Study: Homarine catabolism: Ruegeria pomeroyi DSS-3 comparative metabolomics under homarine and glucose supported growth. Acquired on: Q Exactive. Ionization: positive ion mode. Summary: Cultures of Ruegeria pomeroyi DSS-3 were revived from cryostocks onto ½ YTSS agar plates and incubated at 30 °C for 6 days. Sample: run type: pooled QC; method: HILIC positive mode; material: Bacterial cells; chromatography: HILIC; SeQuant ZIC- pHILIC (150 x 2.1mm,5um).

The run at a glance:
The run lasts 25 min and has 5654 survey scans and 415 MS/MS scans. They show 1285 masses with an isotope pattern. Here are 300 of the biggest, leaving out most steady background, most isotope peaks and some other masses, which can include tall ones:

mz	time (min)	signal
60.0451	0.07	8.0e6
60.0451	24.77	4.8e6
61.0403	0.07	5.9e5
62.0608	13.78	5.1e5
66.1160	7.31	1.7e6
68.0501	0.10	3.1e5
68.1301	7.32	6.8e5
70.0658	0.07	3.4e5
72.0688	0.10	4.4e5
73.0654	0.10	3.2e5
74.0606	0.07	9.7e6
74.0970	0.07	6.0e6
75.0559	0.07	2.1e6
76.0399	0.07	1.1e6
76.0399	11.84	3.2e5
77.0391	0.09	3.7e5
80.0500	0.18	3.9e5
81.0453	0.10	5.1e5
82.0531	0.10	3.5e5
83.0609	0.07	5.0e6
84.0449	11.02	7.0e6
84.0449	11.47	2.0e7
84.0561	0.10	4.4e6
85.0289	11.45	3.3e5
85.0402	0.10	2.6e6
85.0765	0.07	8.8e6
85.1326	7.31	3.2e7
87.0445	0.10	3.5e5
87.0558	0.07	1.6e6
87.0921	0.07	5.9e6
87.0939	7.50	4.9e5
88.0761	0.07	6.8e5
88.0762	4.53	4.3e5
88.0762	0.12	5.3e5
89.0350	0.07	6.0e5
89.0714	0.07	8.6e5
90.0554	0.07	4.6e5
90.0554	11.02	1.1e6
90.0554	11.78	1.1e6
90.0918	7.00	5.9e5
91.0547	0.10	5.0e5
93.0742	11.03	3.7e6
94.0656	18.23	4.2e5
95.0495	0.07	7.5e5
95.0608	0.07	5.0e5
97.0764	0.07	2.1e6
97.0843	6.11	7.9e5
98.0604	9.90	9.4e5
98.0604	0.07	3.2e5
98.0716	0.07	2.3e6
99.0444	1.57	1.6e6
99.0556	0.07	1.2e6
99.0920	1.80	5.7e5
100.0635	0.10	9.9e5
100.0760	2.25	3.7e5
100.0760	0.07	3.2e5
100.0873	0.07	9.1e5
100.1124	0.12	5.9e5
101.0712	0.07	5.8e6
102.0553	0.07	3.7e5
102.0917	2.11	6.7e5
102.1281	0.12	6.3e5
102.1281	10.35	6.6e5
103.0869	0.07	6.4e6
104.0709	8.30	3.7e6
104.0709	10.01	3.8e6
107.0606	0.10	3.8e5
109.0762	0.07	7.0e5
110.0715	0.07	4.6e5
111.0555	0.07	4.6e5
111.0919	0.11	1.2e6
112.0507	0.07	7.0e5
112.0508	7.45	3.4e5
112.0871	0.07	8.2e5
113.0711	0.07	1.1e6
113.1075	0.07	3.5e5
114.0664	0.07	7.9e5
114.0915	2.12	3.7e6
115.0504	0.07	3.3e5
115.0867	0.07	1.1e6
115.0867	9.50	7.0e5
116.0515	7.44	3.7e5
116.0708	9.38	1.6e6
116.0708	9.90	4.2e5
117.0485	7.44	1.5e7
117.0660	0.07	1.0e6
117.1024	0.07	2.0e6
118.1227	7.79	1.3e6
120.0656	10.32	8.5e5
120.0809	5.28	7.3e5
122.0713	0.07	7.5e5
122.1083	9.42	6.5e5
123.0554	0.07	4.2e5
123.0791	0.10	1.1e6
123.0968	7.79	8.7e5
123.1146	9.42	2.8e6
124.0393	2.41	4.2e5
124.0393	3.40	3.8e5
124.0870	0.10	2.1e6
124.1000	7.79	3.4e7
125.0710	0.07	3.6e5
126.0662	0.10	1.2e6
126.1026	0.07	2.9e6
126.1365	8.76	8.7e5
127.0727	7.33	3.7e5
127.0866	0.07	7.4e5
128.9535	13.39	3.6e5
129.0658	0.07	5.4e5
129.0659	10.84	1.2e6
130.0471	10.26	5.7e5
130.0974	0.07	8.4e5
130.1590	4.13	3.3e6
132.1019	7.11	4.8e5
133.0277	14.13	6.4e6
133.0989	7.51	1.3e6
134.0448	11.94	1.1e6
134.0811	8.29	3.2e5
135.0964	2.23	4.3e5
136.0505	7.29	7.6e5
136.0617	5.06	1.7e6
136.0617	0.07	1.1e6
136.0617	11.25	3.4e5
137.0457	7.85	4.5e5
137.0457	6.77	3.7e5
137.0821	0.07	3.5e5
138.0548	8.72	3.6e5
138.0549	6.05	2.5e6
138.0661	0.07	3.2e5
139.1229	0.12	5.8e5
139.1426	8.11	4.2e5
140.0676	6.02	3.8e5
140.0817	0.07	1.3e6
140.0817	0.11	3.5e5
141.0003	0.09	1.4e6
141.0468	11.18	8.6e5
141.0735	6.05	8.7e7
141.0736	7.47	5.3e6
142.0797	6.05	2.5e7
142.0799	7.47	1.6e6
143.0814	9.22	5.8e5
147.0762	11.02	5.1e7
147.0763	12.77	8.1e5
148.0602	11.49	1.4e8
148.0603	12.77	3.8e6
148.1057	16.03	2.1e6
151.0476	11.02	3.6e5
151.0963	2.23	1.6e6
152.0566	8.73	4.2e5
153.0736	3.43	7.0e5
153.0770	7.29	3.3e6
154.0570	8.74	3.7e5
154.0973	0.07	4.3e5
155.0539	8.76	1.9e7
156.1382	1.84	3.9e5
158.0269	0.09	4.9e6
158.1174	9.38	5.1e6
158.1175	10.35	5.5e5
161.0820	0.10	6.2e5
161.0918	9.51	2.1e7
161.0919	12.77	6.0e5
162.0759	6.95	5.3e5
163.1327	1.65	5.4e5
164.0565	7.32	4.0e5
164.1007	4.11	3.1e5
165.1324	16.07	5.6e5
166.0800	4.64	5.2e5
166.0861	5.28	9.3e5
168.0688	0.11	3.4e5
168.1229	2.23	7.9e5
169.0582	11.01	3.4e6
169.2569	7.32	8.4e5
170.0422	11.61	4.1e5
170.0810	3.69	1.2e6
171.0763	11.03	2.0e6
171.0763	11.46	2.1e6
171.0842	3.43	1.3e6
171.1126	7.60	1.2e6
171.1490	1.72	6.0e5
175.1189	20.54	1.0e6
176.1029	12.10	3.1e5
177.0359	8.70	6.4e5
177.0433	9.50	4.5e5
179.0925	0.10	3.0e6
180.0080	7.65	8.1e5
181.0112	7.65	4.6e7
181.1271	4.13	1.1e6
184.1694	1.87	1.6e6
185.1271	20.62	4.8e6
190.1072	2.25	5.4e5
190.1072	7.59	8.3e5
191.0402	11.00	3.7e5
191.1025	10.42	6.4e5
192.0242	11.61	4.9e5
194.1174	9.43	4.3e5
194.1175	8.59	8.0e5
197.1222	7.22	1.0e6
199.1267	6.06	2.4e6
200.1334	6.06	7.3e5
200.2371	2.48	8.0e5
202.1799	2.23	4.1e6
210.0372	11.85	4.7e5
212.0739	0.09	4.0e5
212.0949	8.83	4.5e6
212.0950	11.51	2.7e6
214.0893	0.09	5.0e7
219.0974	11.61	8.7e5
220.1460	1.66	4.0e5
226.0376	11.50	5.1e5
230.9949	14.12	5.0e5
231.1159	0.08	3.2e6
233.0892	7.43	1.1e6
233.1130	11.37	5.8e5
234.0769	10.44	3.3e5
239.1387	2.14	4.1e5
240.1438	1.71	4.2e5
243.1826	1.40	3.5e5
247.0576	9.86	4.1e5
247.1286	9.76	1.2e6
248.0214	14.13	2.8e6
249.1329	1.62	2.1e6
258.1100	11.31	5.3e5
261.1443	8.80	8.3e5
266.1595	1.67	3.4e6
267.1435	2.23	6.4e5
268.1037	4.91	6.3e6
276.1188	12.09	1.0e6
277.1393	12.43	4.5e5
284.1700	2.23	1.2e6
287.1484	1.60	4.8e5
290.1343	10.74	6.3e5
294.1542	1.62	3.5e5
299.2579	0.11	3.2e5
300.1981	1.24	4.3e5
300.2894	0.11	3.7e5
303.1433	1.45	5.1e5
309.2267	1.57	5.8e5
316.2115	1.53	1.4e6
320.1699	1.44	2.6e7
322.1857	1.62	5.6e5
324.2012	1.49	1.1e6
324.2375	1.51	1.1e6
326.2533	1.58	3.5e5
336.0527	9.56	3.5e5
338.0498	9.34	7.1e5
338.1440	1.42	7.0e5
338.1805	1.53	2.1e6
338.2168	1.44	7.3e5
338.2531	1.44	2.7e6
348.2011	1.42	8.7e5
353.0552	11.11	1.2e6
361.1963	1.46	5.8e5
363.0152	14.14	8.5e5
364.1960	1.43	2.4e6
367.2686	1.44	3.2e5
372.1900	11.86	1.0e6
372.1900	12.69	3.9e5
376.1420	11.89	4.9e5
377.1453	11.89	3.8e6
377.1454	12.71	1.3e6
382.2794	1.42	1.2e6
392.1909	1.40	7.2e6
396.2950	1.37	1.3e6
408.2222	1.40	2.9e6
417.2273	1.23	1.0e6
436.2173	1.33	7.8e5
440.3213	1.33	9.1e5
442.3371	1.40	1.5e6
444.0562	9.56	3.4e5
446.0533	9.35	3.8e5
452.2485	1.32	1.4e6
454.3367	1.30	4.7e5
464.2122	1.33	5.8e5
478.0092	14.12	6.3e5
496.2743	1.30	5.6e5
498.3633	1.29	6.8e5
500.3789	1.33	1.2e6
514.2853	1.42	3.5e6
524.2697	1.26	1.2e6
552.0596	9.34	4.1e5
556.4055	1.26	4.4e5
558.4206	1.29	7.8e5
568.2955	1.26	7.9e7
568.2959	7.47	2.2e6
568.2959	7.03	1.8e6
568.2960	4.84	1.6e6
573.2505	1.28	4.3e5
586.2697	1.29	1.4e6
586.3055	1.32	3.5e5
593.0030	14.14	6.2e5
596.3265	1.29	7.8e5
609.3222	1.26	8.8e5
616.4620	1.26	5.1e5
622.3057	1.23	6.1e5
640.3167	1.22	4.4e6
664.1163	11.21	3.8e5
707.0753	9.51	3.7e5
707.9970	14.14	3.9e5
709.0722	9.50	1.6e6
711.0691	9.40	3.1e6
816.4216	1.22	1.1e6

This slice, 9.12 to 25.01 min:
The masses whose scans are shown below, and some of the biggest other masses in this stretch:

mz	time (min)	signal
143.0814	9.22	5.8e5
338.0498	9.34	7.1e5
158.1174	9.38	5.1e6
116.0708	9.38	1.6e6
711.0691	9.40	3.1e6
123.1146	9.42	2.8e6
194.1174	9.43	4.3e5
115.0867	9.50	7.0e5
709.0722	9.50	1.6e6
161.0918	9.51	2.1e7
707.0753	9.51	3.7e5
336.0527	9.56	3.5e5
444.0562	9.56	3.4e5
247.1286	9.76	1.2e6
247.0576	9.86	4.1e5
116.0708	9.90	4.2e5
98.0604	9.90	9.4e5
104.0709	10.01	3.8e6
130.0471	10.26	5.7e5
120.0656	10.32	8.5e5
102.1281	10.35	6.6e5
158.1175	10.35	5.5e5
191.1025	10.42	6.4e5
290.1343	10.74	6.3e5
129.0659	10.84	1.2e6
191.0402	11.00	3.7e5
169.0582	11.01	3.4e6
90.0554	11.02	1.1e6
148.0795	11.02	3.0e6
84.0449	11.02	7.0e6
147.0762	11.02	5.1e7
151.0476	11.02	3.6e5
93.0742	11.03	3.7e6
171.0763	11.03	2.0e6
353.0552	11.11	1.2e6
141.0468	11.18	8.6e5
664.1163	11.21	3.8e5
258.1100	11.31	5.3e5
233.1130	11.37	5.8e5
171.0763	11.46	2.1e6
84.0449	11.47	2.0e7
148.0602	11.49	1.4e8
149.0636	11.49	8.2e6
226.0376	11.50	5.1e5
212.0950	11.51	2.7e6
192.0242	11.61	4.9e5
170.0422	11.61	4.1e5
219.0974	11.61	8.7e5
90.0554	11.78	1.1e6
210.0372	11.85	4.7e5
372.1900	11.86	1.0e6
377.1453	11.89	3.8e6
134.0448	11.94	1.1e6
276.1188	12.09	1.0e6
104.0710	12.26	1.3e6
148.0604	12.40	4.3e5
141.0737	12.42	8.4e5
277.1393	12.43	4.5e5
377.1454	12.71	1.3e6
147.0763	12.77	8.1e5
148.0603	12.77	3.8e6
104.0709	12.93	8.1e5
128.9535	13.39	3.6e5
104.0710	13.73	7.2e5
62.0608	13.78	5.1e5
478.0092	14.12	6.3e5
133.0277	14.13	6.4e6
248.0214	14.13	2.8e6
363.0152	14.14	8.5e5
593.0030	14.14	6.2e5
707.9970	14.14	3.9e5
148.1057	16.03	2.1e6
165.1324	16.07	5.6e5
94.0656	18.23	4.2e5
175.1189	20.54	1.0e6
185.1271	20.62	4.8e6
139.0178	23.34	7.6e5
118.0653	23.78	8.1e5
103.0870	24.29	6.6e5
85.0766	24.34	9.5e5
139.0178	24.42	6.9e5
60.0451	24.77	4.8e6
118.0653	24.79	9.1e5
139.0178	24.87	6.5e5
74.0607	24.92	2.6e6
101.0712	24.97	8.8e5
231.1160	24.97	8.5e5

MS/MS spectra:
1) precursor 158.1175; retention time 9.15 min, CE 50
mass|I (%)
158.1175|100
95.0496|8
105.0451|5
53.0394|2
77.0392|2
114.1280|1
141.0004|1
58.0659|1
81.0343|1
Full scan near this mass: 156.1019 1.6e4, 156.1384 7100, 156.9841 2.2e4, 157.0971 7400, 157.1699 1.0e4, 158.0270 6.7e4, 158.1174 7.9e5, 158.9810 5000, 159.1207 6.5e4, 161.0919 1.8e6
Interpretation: Likely formula C8H15NO2 ([M+H]+, ion C8H16NO2+). Confidence 0.71.
Peaks:
- 158.1175 C8H16NO2+ (precursor)
- 114.1280 C7H16N+ (loss of CO2)
- 95.0496 C6H7O+
- 81.0343 C5H5O+
- 77.0392 C6H5+
- 58.0659 C3H8N+ (loss of C5H8O2)
- 53.0394 C4H5+ (loss of C4H11NO2)

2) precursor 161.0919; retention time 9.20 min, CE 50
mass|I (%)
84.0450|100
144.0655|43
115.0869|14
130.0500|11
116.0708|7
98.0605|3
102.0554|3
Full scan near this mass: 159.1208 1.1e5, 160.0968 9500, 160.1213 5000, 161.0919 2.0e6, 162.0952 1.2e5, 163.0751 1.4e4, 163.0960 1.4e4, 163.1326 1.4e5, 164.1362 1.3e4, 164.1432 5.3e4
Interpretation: [M+H]+ of C6H12N2O3; best candidate, uncertain: N5-methylglutamine, CNC(=O)CCC(N)C(=O)O. Confidence 0.68. Likely class: Carboxylic acids and derivatives.
Peaks:
- 144.0655 C6H10NO3+ (loss of NH3)
- 130.0500 C5H8NO3+ (loss of CH5N)
- 116.0708 C5H10NO2+ (loss of CH3NO)
- 115.0869 C5H11N2O+ (loss of CH2O2)
- 84.0450 C4H6NO+ (loss of C2H7NO2)
Ranked candidates for C6H12N2O3 [M+H]+:
- N5-methylglutamine, CNC(=O)CCC(N)C(=O)O 68%
- not listed 32%

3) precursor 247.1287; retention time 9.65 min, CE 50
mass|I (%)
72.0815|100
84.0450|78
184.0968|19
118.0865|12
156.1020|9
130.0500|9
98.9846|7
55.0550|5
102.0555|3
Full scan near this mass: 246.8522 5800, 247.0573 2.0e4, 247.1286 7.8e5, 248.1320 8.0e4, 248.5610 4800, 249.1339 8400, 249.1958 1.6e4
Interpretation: [M+H]+ of C10H18N2O5, probably gamma-glutamylvaline, CC(C)C(NC(=O)CCC(N)C(=O)O)C(=O)O. Confidence 0.70.
Peaks:
- 184.0968 C9H14NO3+ (loss of CH5NO2)
- 156.1020 C8H14NO2+ (loss of C2H5NO3)
- 130.0500 C5H8NO3+ (piece *C(=O)CCC(N)C(=O)O)
- 118.0865 C5H12NO2+ (piece *NC(C(=O)O)C(C)C)
- 84.0450 C4H6NO+ (loss of C6H13NO4)
- 72.0815 C4H10N+ valine immonium
- 55.0550 C4H7+ (loss of C6H12N2O5)
Ranked candidates for C10H18N2O5 [M+H]+:
- gamma-glutamylvaline, CC(C)C(NC(=O)CCC(N)C(=O)O)C(=O)O 70%
- 2-amino-5-[[(1S)-1-carboxybutyl]amino]-5-oxopentanoic acid, CCCC(NC(=O)CCC(N)C(=O)O)C(=O)O 4%
- not listed 26%

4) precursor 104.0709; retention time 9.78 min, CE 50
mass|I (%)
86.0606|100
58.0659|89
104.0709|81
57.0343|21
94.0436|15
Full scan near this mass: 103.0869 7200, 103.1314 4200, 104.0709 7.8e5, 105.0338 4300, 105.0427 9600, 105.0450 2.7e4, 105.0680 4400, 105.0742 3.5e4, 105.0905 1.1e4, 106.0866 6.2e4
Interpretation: Tentatively 3-aminoisobutanoic acid, CC(CN)C(=O)O or a related isomer (C4H9NO2, [M+H]+). Confidence 0.57.
Peaks:
- 104.0709 C4H10NO2+ (precursor)
- 86.0606 C4H8NO+ (loss of H2O)
- 58.0659 C3H8N+ (loss of CH2O2)
- 57.0343 C3H5O+ (loss of CH5NO)
Ranked candidates for C4H9NO2 [M+H]+:
- 3-aminoisobutanoic acid, CC(CN)C(=O)O 35%
- not listed 65%

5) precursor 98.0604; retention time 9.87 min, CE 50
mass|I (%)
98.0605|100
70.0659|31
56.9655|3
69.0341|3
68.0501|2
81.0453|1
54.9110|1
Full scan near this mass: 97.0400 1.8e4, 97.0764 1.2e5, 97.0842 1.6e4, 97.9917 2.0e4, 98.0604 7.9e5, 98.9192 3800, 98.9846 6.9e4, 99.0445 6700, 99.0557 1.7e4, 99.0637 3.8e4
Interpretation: Losses from the precursor: CO to 70.0659. By mass alone: 70.0659 C4H8N+, 69.0341 C4H5O+, 68.0501 C4H6N+. Possible markers: 70.0659 (proline immonium). No formula scored well. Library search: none.

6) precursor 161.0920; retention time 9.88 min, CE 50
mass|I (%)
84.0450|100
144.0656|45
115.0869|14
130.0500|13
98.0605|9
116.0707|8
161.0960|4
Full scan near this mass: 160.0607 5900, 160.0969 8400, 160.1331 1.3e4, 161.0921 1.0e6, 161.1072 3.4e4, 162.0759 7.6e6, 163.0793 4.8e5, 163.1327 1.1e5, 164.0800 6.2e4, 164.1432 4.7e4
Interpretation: [M+H]+ of C6H12N2O3; best candidate, uncertain: N5-methylglutamine, CNC(=O)CCC(N)C(=O)O. Confidence 0.68. Likely class: Carboxylic acids and derivatives.
Peaks:
- 144.0656 C6H10NO3+ (loss of NH3)
- 130.0500 C5H8NO3+ (loss of CH5N)
- 116.0707 C5H10NO2+ (loss of CH3NO)
- 115.0869 C5H11N2O+ (loss of CH2O2)
- 98.0605 C5H8NO+ (loss of CH5NO2)
- 84.0450 C4H6NO+ (loss of C2H7NO2)
Ranked candidates for C6H12N2O3 [M+H]+:
- N5-methylglutamine, CNC(=O)CCC(N)C(=O)O 68%
- not listed 32%

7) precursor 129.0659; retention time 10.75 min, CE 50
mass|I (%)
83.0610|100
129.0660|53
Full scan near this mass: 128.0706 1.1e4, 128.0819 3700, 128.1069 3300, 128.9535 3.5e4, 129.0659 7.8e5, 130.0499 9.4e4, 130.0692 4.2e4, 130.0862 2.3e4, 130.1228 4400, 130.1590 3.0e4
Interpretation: Likely formula C5H8N2O2 ([M+H]+, ion C5H9N2O2+). Confidence 0.85.
Peaks:
- 129.0660 C5H9N2O2+ (precursor)
- 83.0610 C4H7N2+ (loss of CH2O2)
Ranked candidates for C5H8N2O2 [M+H]+:
- 1,2,5,6-tetrahydropyrimidine-6-carboxylic acid, O=C(O)C1CC=NCN1 6%
- 2-methyl-4,5-dihydro-1H-imidazole-5-carboxylic acid, CC1=NCC(C(=O)O)N1 6%
- not listed 88%

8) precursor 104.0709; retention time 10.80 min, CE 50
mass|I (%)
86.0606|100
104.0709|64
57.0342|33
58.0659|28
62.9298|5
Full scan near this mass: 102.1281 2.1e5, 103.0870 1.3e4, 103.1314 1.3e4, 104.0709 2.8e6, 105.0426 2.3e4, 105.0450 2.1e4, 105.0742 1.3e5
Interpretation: Tentatively 3-aminoisobutanoic acid, CC(CN)C(=O)O or a related isomer (C4H9NO2, [M+H]+). Confidence 0.70.
Peaks:
- 104.0709 C4H10NO2+ (precursor)
- 86.0606 C4H8NO+ (loss of H2O)
- 58.0659 C3H8N+ (loss of CH2O2)
- 57.0342 C3H5O+ (loss of CH5NO)
Ranked candidates for C4H9NO2 [M+H]+:
- 3-aminoisobutanoic acid, CC(CN)C(=O)O 40%
- not listed 60%

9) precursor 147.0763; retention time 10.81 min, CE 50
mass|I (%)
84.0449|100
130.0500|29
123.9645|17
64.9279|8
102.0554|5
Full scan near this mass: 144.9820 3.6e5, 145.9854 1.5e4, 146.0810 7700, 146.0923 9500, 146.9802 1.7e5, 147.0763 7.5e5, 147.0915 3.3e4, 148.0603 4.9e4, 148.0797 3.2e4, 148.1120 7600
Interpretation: Tentatively Glutamine, NC(=O)CCC(N)C(=O)O or a related isomer (C5H10N2O3, [M+H]+). Confidence 0.69. Likely class: Carboxylic acids and derivatives.
Peaks:
- 130.0500 C5H8NO3+ (loss of NH3)
- 102.0554 C4H8NO2+ (loss of CH3NO)
- 84.0449 C4H6NO+ (loss of CH5NO2)
Ranked candidates for C5H10N2O3 [M+H]+:
- Glutamine, NC(=O)CCC(N)C(=O)O 46%
- not listed 54%

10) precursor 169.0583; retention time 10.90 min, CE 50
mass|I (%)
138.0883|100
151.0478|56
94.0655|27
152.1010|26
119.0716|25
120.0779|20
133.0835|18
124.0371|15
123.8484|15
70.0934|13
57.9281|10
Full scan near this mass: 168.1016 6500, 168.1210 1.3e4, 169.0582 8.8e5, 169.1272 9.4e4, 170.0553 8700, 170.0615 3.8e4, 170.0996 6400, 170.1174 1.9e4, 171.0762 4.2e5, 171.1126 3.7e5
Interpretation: Appears at about the same time as scan 9, and together they fit one molecule, C5H10N2O3, as [M+H]+ there and [M+Na]+ here. So this ion is probably C5H10N2NaO3+.

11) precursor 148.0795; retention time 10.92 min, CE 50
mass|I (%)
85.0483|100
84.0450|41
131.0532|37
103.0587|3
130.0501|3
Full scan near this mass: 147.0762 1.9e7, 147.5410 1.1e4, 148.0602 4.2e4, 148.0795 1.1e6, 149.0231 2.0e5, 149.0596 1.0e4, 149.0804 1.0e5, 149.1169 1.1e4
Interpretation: The ion is C5H11N2O3+. The selected precursor is its M+1 isotope peak.

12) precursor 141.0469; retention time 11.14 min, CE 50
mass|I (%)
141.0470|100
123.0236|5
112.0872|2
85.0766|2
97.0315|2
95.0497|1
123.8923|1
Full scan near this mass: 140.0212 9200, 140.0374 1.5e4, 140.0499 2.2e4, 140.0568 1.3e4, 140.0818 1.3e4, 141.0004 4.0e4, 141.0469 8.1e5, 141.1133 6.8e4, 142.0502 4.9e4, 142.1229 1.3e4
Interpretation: No formula scored well. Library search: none.

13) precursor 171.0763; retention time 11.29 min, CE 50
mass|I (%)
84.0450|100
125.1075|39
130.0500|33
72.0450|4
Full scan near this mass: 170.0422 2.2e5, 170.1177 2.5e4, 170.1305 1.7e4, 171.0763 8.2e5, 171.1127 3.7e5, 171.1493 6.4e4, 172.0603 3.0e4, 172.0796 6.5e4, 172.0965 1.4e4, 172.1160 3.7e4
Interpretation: [M+H-H2O]+ of C7H12N2O4; best candidate, uncertain: Aceglutamide, CC(=O)NC(CCC(N)=O)C(=O)O. Confidence 0.57.
Peaks:
- 130.0500 C5H8NO3+ (loss of C2H3N)
- 84.0450 C4H6NO+ (loss of C3H5NO2)
Ranked candidates for C7H12N2O4 [M+H-H2O]+:
- Aceglutamide, CC(=O)NC(CCC(N)=O)C(=O)O 57%
- not listed 43%

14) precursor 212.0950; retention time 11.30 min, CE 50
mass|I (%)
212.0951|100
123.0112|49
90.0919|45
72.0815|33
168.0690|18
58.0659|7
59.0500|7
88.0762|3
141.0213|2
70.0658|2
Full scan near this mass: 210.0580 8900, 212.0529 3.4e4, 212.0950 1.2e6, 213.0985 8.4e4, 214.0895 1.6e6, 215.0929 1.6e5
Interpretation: The ion is C7H18NO4S+. Confidence 1.00.
Peaks:
- 212.0951 C7H18NO4S+ (precursor)
- 168.0690 C5H14NO3S+ (loss of C2H4O)
- 141.0213 C3H9O4S+ (loss of C4H9N)
- 123.0112 C3H7O3S+ (loss of C4H11NO)
- 90.0919 C4H12NO+ (loss of C3H6O3S)
- 88.0762 C4H10NO+ (loss of C3H8O3S)
- 72.0815 C4H10N+ (loss of C3H8O4S)
- 59.0500 C3H7O+ (loss of C4H11NO3S)
- 58.0659 C3H8N+ (loss of C4H10O4S)

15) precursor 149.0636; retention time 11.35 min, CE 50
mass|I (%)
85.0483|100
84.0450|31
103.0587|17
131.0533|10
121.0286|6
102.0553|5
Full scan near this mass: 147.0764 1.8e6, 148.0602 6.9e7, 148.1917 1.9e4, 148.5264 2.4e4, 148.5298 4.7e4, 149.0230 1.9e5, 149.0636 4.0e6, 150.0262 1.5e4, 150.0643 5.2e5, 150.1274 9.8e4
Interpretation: Losses from the precursor: CH2O2 to 103.0587, CH2O2 + H2O to 85.0483. No formula scored well. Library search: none.

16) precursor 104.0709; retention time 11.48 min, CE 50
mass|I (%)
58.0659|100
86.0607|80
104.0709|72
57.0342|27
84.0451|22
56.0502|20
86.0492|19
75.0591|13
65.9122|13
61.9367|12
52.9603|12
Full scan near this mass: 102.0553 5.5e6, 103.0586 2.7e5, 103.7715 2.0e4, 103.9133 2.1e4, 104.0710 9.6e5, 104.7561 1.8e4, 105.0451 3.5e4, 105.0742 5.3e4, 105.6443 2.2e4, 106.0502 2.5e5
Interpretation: Tentatively 3-aminoisobutanoic acid, CC(CN)C(=O)O or a related isomer (C4H9NO2, [M+H]+). Confidence 0.55.
Peaks:
- 104.0709 C4H10NO2+ (precursor)
- 86.0607 C4H8NO+ (loss of H2O)
- 58.0659 C3H8N+ (loss of CH2O2)
- 57.0342 C3H5O+ (loss of CH5NO)
- 56.0502 C3H6N+ (loss of CH4O2)
Ranked candidates for C4H9NO2 [M+H]+:
- 3-aminoisobutanoic acid, CC(CN)C(=O)O 33%
- not listed 67%

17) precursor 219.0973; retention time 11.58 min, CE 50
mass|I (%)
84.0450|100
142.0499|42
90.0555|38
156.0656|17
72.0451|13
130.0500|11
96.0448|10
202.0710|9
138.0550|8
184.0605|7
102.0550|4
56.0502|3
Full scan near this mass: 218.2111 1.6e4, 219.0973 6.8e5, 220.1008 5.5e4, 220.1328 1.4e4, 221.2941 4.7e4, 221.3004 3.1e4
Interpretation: [M+H]+ of C8H14N2O5, probably gamma-glutamyl-beta-alanine, NC(CCC(=O)NCCC(=O)O)C(=O)O. Confidence 0.75. Likely class: Carboxylic acids and derivatives.
Peaks:
- 202.0710 C8H12NO5+ (loss of NH3)
- 184.0605 C8H10NO4+ (loss of H2O + NH3)
- 156.0656 C7H10NO3+ (loss of CH5NO2)
- 142.0499 C6H8NO3+ (loss of C2H7NO2)
- 138.0550 C7H8NO2+
- 130.0500 C5H8NO3+ (loss of C3H7NO2)
- 102.0550 C4H8NO2+ (piece *CCC(N)C(=O)O)
- 96.0448 C5H6NO+ (loss of C3H9NO4)
- 90.0555 C3H8NO2+ (loss of C5H7NO3)
- 84.0450 C4H6NO+ (loss of C4H9NO4)
- 72.0451 C3H6NO+ (loss of C5H9NO4)
Ranked candidates for C8H14N2O5 [M+H]+:
- gamma-glutamyl-beta-alanine, NC(CCC(=O)NCCC(=O)O)C(=O)O 75%
- CC(NC(=O)CCC(N)C(=O)O)C(=O)O 4%
- not listed 21%

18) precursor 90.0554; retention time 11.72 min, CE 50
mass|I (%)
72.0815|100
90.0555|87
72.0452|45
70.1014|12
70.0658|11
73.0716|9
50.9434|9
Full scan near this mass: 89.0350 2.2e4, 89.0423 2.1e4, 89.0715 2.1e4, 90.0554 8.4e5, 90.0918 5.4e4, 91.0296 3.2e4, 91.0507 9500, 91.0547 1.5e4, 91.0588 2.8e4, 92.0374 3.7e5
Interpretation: Losses from the precursor: H2O to 72.0452. No formula scored well. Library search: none.

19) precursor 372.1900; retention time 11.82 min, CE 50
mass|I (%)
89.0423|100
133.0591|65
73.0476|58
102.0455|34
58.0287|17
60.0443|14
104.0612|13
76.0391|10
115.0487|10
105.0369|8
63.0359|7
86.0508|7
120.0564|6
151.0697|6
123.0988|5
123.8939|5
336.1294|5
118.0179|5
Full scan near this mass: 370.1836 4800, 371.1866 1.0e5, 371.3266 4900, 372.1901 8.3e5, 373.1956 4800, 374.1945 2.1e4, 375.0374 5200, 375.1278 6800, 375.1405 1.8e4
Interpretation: By mass alone: 120.0564 C6H6N3+, 76.0391 C2H6NO2+, 60.0443 C2H6NO+, 58.0287 C2H4NO+. No formula scored well. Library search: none.

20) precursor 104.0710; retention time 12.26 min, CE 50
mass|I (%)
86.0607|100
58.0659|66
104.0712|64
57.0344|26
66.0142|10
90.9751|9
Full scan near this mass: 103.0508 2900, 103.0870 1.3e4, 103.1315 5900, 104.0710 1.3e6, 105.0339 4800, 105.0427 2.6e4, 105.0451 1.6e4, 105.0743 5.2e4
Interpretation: Tentatively 3-aminoisobutanoic acid, CC(CN)C(=O)O or a related isomer (C4H9NO2, [M+H]+). Confidence 0.69.
Peaks:
- 104.0712 C4H10NO2+ (precursor)
- 86.0607 C4H8NO+ (loss of H2O)
- 58.0659 C3H8N+ (loss of CH2O2)
- 57.0344 C3H5O+ (loss of CH5NO)
Ranked candidates for C4H9NO2 [M+H]+:
- 3-aminoisobutanoic acid, CC(CN)C(=O)O 40%
- not listed 60%

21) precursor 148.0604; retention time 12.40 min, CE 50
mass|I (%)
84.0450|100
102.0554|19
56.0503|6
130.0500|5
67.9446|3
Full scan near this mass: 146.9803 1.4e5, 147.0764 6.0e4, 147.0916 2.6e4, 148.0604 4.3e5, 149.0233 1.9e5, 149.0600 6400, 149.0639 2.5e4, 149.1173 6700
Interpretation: [M+H]+ of C5H9NO4; best candidate, uncertain: glutamic acid, NC(CCC(=O)O)C(=O)O. Confidence 0.61.
Peaks:
- 130.0500 C5H8NO3+ (loss of H2O)
- 102.0554 C4H8NO2+ (loss of CH2O2)
- 84.0450 C4H6NO+ (loss of CH2O2 + H2O)
- 56.0503 C3H6N+ (loss of C2H4O4)
Ranked candidates for C5H9NO4 [M+H]+:
- glutamic acid, NC(CCC(=O)O)C(=O)O 61%
- not listed 39%

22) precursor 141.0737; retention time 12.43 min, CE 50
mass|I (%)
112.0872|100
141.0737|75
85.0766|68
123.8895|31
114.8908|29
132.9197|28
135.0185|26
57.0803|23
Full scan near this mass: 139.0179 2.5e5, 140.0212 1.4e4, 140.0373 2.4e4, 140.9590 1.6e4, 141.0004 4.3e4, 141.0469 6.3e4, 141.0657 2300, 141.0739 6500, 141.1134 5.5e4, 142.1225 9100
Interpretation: No formula scored well. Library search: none. The spectrum may be mixed.

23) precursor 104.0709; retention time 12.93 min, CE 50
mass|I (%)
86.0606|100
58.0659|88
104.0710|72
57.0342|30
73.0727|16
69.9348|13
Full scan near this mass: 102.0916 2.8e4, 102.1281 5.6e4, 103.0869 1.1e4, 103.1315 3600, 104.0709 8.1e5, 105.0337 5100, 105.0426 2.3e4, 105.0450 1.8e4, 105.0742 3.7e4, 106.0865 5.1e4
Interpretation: Tentatively 3-aminoisobutanoic acid, CC(CN)C(=O)O or a related isomer (C4H9NO2, [M+H]+). Confidence 0.57.
Peaks:
- 104.0710 C4H10NO2+ (precursor)
- 86.0606 C4H8NO+ (loss of H2O)
- 58.0659 C3H8N+ (loss of CH2O2)
- 57.0342 C3H5O+ (loss of CH5NO)
Ranked candidates for C4H9NO2 [M+H]+:
- 3-aminoisobutanoic acid, CC(CN)C(=O)O 34%
- not listed 66%

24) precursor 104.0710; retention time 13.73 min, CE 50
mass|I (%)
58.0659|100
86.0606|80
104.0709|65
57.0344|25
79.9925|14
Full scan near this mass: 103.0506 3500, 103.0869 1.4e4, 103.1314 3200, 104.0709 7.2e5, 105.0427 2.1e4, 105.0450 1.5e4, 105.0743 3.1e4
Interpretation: Tentatively 3-aminoisobutanoic acid, CC(CN)C(=O)O or a related isomer (C4H9NO2, [M+H]+). Confidence 0.57.
Peaks:
- 104.0709 C4H10NO2+ (precursor)
- 86.0606 C4H8NO+ (loss of H2O)
- 58.0659 C3H8N+ (loss of CH2O2)
- 57.0344 C3H5O+ (loss of CH5NO)
Ranked candidates for C4H9NO2 [M+H]+:
- 3-aminoisobutanoic acid, CC(CN)C(=O)O 35%
- not listed 65%

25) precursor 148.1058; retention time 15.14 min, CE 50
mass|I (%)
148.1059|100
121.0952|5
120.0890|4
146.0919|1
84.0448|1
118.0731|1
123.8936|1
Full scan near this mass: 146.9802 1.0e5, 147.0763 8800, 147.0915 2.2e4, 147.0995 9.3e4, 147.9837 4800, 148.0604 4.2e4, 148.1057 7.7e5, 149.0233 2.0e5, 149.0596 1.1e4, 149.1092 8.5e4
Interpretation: Losses from the precursor: HCN to 121.0952. No formula scored well. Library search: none.

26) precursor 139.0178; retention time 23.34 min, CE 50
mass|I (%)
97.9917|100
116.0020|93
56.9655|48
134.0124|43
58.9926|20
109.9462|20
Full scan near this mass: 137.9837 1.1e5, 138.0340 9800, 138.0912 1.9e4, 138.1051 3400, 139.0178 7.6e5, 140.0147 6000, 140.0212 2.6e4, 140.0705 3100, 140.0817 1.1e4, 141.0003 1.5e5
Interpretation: Likely calcium adduct ion: CaC4H7N2O+. Confidence 0.59.

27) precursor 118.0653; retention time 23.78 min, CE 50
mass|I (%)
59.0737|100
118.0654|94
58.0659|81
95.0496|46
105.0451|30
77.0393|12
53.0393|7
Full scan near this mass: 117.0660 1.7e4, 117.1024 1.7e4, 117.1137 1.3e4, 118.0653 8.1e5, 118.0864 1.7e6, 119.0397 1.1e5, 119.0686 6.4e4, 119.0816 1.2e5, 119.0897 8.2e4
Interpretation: The ion is C8H8N+. The spectrum may be mixed.

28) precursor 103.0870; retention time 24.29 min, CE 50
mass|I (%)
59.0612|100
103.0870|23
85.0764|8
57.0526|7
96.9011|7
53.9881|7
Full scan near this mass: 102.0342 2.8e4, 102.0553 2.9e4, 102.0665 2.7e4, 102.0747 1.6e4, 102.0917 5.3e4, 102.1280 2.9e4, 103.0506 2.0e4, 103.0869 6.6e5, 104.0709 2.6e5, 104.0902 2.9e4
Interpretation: Tentative composition C4H11N2O+. Confidence 0.72.
Peaks:
- 103.0870 C4H11N2O+ (precursor)
- 85.0764 C4H9N2+ (loss of H2O)
- 59.0612 C2H7N2+ (loss of C2H4O)

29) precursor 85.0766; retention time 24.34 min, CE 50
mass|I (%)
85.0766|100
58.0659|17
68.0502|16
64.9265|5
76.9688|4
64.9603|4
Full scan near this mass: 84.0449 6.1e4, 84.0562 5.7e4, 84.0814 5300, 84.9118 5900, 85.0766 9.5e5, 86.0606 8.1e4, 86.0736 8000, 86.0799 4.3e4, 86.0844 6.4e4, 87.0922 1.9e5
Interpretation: Losses from the precursor: NH3 to 68.0502, HCN to 58.0659. No formula scored well. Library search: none.

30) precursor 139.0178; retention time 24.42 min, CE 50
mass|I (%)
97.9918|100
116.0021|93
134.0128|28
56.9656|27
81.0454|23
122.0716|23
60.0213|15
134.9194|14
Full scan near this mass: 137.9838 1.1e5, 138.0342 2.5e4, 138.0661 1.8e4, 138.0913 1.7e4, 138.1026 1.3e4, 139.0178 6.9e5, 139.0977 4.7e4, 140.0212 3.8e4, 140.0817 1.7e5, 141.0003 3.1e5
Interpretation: No formula scored well. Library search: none.

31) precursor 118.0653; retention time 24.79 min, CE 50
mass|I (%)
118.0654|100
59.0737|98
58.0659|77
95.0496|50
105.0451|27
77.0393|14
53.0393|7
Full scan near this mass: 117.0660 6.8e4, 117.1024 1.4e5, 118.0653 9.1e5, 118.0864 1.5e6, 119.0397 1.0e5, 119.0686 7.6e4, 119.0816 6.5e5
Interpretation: The ion is C8H8N+. The spectrum may be mixed.

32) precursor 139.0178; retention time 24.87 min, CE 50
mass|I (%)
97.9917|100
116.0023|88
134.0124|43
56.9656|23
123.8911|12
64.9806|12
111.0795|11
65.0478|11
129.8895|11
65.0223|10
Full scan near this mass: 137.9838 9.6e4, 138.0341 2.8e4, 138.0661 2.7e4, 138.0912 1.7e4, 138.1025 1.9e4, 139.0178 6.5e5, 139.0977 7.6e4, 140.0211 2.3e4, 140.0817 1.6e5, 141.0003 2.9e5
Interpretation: Likely calcium adduct ion: CaC4H7N2O+. Confidence 0.59.

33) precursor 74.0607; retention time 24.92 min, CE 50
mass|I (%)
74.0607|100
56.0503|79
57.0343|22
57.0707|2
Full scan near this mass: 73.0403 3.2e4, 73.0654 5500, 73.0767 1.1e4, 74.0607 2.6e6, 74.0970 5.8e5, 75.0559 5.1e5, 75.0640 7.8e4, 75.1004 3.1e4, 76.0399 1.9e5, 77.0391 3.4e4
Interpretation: Tentative composition C3H8NO+. Confidence 0.89.
Peaks:
- 74.0607 C3H8NO+ (precursor)
- 57.0343 C3H5O+ (loss of NH3)
- 56.0503 C3H6N+ (loss of H2O)
Ranked candidates for C3H7NO [M+H]+:
- 2-aminoprop-2-en-1-ol, C=C(N)CO 15%
- N-Methylacetamide, CNC(C)=O 11%
- Propanamide, CCC(N)=O 9%
- 3-aminoprop-2-en-1-ol, NC=CCO 8%
- Aminoacetone, CC(=O)CN 7%
- not listed 50%

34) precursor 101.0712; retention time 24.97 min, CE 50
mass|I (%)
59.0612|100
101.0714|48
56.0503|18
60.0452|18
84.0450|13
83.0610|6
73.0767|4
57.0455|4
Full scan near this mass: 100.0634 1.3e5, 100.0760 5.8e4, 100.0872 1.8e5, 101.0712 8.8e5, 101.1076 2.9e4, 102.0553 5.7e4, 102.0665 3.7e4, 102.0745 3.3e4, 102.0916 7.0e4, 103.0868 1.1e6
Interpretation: Likely formula C4H8N2O ([M+H]+, ion C4H9N2O+). Confidence 0.78.
Peaks:
- 101.0714 C4H9N2O+ (precursor)
- 84.0450 C4H6NO+ (loss of NH3)
- 83.0610 C4H7N2+ (loss of H2O)
- 73.0767 C3H9N2+ (loss of CO)
- 60.0452 C2H6NO+ (loss of C2H3N)
- 59.0612 C2H7N2+ (loss of C2H2O)
- 56.0503 C3H6N+ (loss of CH3NO)

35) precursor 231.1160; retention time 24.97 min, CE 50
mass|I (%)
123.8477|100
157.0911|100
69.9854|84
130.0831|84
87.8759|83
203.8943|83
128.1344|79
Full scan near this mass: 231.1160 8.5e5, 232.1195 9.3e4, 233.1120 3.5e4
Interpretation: Tentative composition C10H19N2O2S+. A better scan would help confirm this. Some main peaks are unassigned, so the spectrum may be mixed.

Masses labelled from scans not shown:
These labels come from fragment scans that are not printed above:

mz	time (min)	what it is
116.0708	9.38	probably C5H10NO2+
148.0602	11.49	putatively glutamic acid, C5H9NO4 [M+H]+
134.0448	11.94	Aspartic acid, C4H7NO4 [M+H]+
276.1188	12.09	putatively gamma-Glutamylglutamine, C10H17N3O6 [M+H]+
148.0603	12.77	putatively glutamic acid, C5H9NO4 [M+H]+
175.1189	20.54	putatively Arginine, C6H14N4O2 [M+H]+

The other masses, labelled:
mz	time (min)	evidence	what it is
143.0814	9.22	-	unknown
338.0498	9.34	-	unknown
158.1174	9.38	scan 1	probably C8H15NO2 [M+H]+
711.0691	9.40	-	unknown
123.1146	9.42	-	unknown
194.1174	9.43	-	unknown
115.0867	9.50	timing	probably an in-source fragment of the molecule that gives 161.0918 (tentatively N5-methylglutamine)
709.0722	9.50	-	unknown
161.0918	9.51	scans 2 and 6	tentatively N5-methylglutamine, C6H12N2O3 [M+H]+
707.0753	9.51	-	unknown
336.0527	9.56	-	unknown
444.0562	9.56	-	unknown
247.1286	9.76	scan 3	likely gamma-glutamylvaline, C10H18N2O5 [M+H]+
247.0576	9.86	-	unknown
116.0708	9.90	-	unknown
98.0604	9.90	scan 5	unknown
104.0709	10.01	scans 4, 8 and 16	tentatively 3-aminoisobutanoic acid or an isomer, C4H9NO2 [M+H]+
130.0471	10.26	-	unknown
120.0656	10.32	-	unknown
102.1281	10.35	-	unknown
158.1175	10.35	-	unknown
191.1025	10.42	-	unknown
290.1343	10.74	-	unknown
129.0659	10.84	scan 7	probably C5H8N2O2 [M+H]+
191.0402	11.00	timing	probably [M+2Na-H]+ of the molecule that gives 147.0762 (tentatively Glutamine or an isomer)
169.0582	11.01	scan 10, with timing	probably [M+Na]+ of the molecule that gives 147.0762 (tentatively Glutamine or an isomer)
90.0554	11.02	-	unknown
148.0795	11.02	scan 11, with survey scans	probably an isotope peak of 147.0762
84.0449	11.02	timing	probably an in-source fragment of the molecule that gives 147.0762 (tentatively Glutamine or an isomer)
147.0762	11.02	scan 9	tentatively Glutamine or an isomer, C5H10N2O3 [M+H]+
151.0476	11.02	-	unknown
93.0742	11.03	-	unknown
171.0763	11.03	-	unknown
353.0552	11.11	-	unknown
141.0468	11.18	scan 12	unknown
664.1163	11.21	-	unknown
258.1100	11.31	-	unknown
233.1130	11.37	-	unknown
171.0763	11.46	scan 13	tentatively Aceglutamide, C7H12N2O4 [M+H-H2O]+
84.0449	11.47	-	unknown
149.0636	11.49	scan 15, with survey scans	probably an isotope peak of 148.0602
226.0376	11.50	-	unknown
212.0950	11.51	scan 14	C7H18NO4S+
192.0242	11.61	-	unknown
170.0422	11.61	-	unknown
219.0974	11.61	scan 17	likely gamma-glutamyl-beta-alanine, C8H14N2O5 [M+H]+
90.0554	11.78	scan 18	unknown
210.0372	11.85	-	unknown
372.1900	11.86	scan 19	unknown
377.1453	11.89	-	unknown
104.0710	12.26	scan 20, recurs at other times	tentatively 3-aminoisobutanoic acid or an isomer, C4H9NO2 [M+H]+ (perhaps background, or a peak's tail)
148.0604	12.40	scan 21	tentatively glutamic acid, C5H9NO4 [M+H]+
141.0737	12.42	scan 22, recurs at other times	unknown (perhaps background, or a peak's tail)
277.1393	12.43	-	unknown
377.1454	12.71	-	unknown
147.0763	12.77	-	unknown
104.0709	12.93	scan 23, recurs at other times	tentatively 3-aminoisobutanoic acid or an isomer, C4H9NO2 [M+H]+ (perhaps background, or a peak's tail)
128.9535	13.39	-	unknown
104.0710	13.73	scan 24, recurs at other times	tentatively 3-aminoisobutanoic acid or an isomer, C4H9NO2 [M+H]+ (perhaps background, or a peak's tail)
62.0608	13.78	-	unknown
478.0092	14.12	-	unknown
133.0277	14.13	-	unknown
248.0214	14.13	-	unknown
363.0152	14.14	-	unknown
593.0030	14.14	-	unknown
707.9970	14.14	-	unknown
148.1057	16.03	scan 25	unknown
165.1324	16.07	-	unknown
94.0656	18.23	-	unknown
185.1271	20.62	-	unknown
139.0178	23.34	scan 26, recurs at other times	probably a calcium adduct ion (perhaps background, or a peak's tail)
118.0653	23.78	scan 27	probably C8H8N+ (the spectrum may be mixed)
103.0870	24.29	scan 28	tentatively C4H11N2O+
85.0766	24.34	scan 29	unknown
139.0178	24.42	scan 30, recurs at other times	unknown (perhaps background, or a peak's tail)
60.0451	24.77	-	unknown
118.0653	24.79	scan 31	probably C8H8N+ (the spectrum may be mixed)
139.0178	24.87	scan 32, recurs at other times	probably a calcium adduct ion (perhaps background, or a peak's tail)
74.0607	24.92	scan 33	tentatively C3H8NO+
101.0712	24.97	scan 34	probably C4H8N2O [M+H]+
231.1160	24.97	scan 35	tentatively C10H19N2O2S+ (the spectrum may be mixed)

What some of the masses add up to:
- At 9.51 min, 2 masses probably come from one molecule, tentatively N5-methylglutamine (C6H12N2O3): 161.0918 [M+H]+ and 115.0867 fragment.
- At 11.02 min, 4 masses probably come from one molecule, tentatively Glutamine or an isomer (C5H10N2O3): 147.0762 [M+H]+, 169.0582 [M+Na]+, 191.0402 [M+2Na-H]+ and 84.0449 fragment.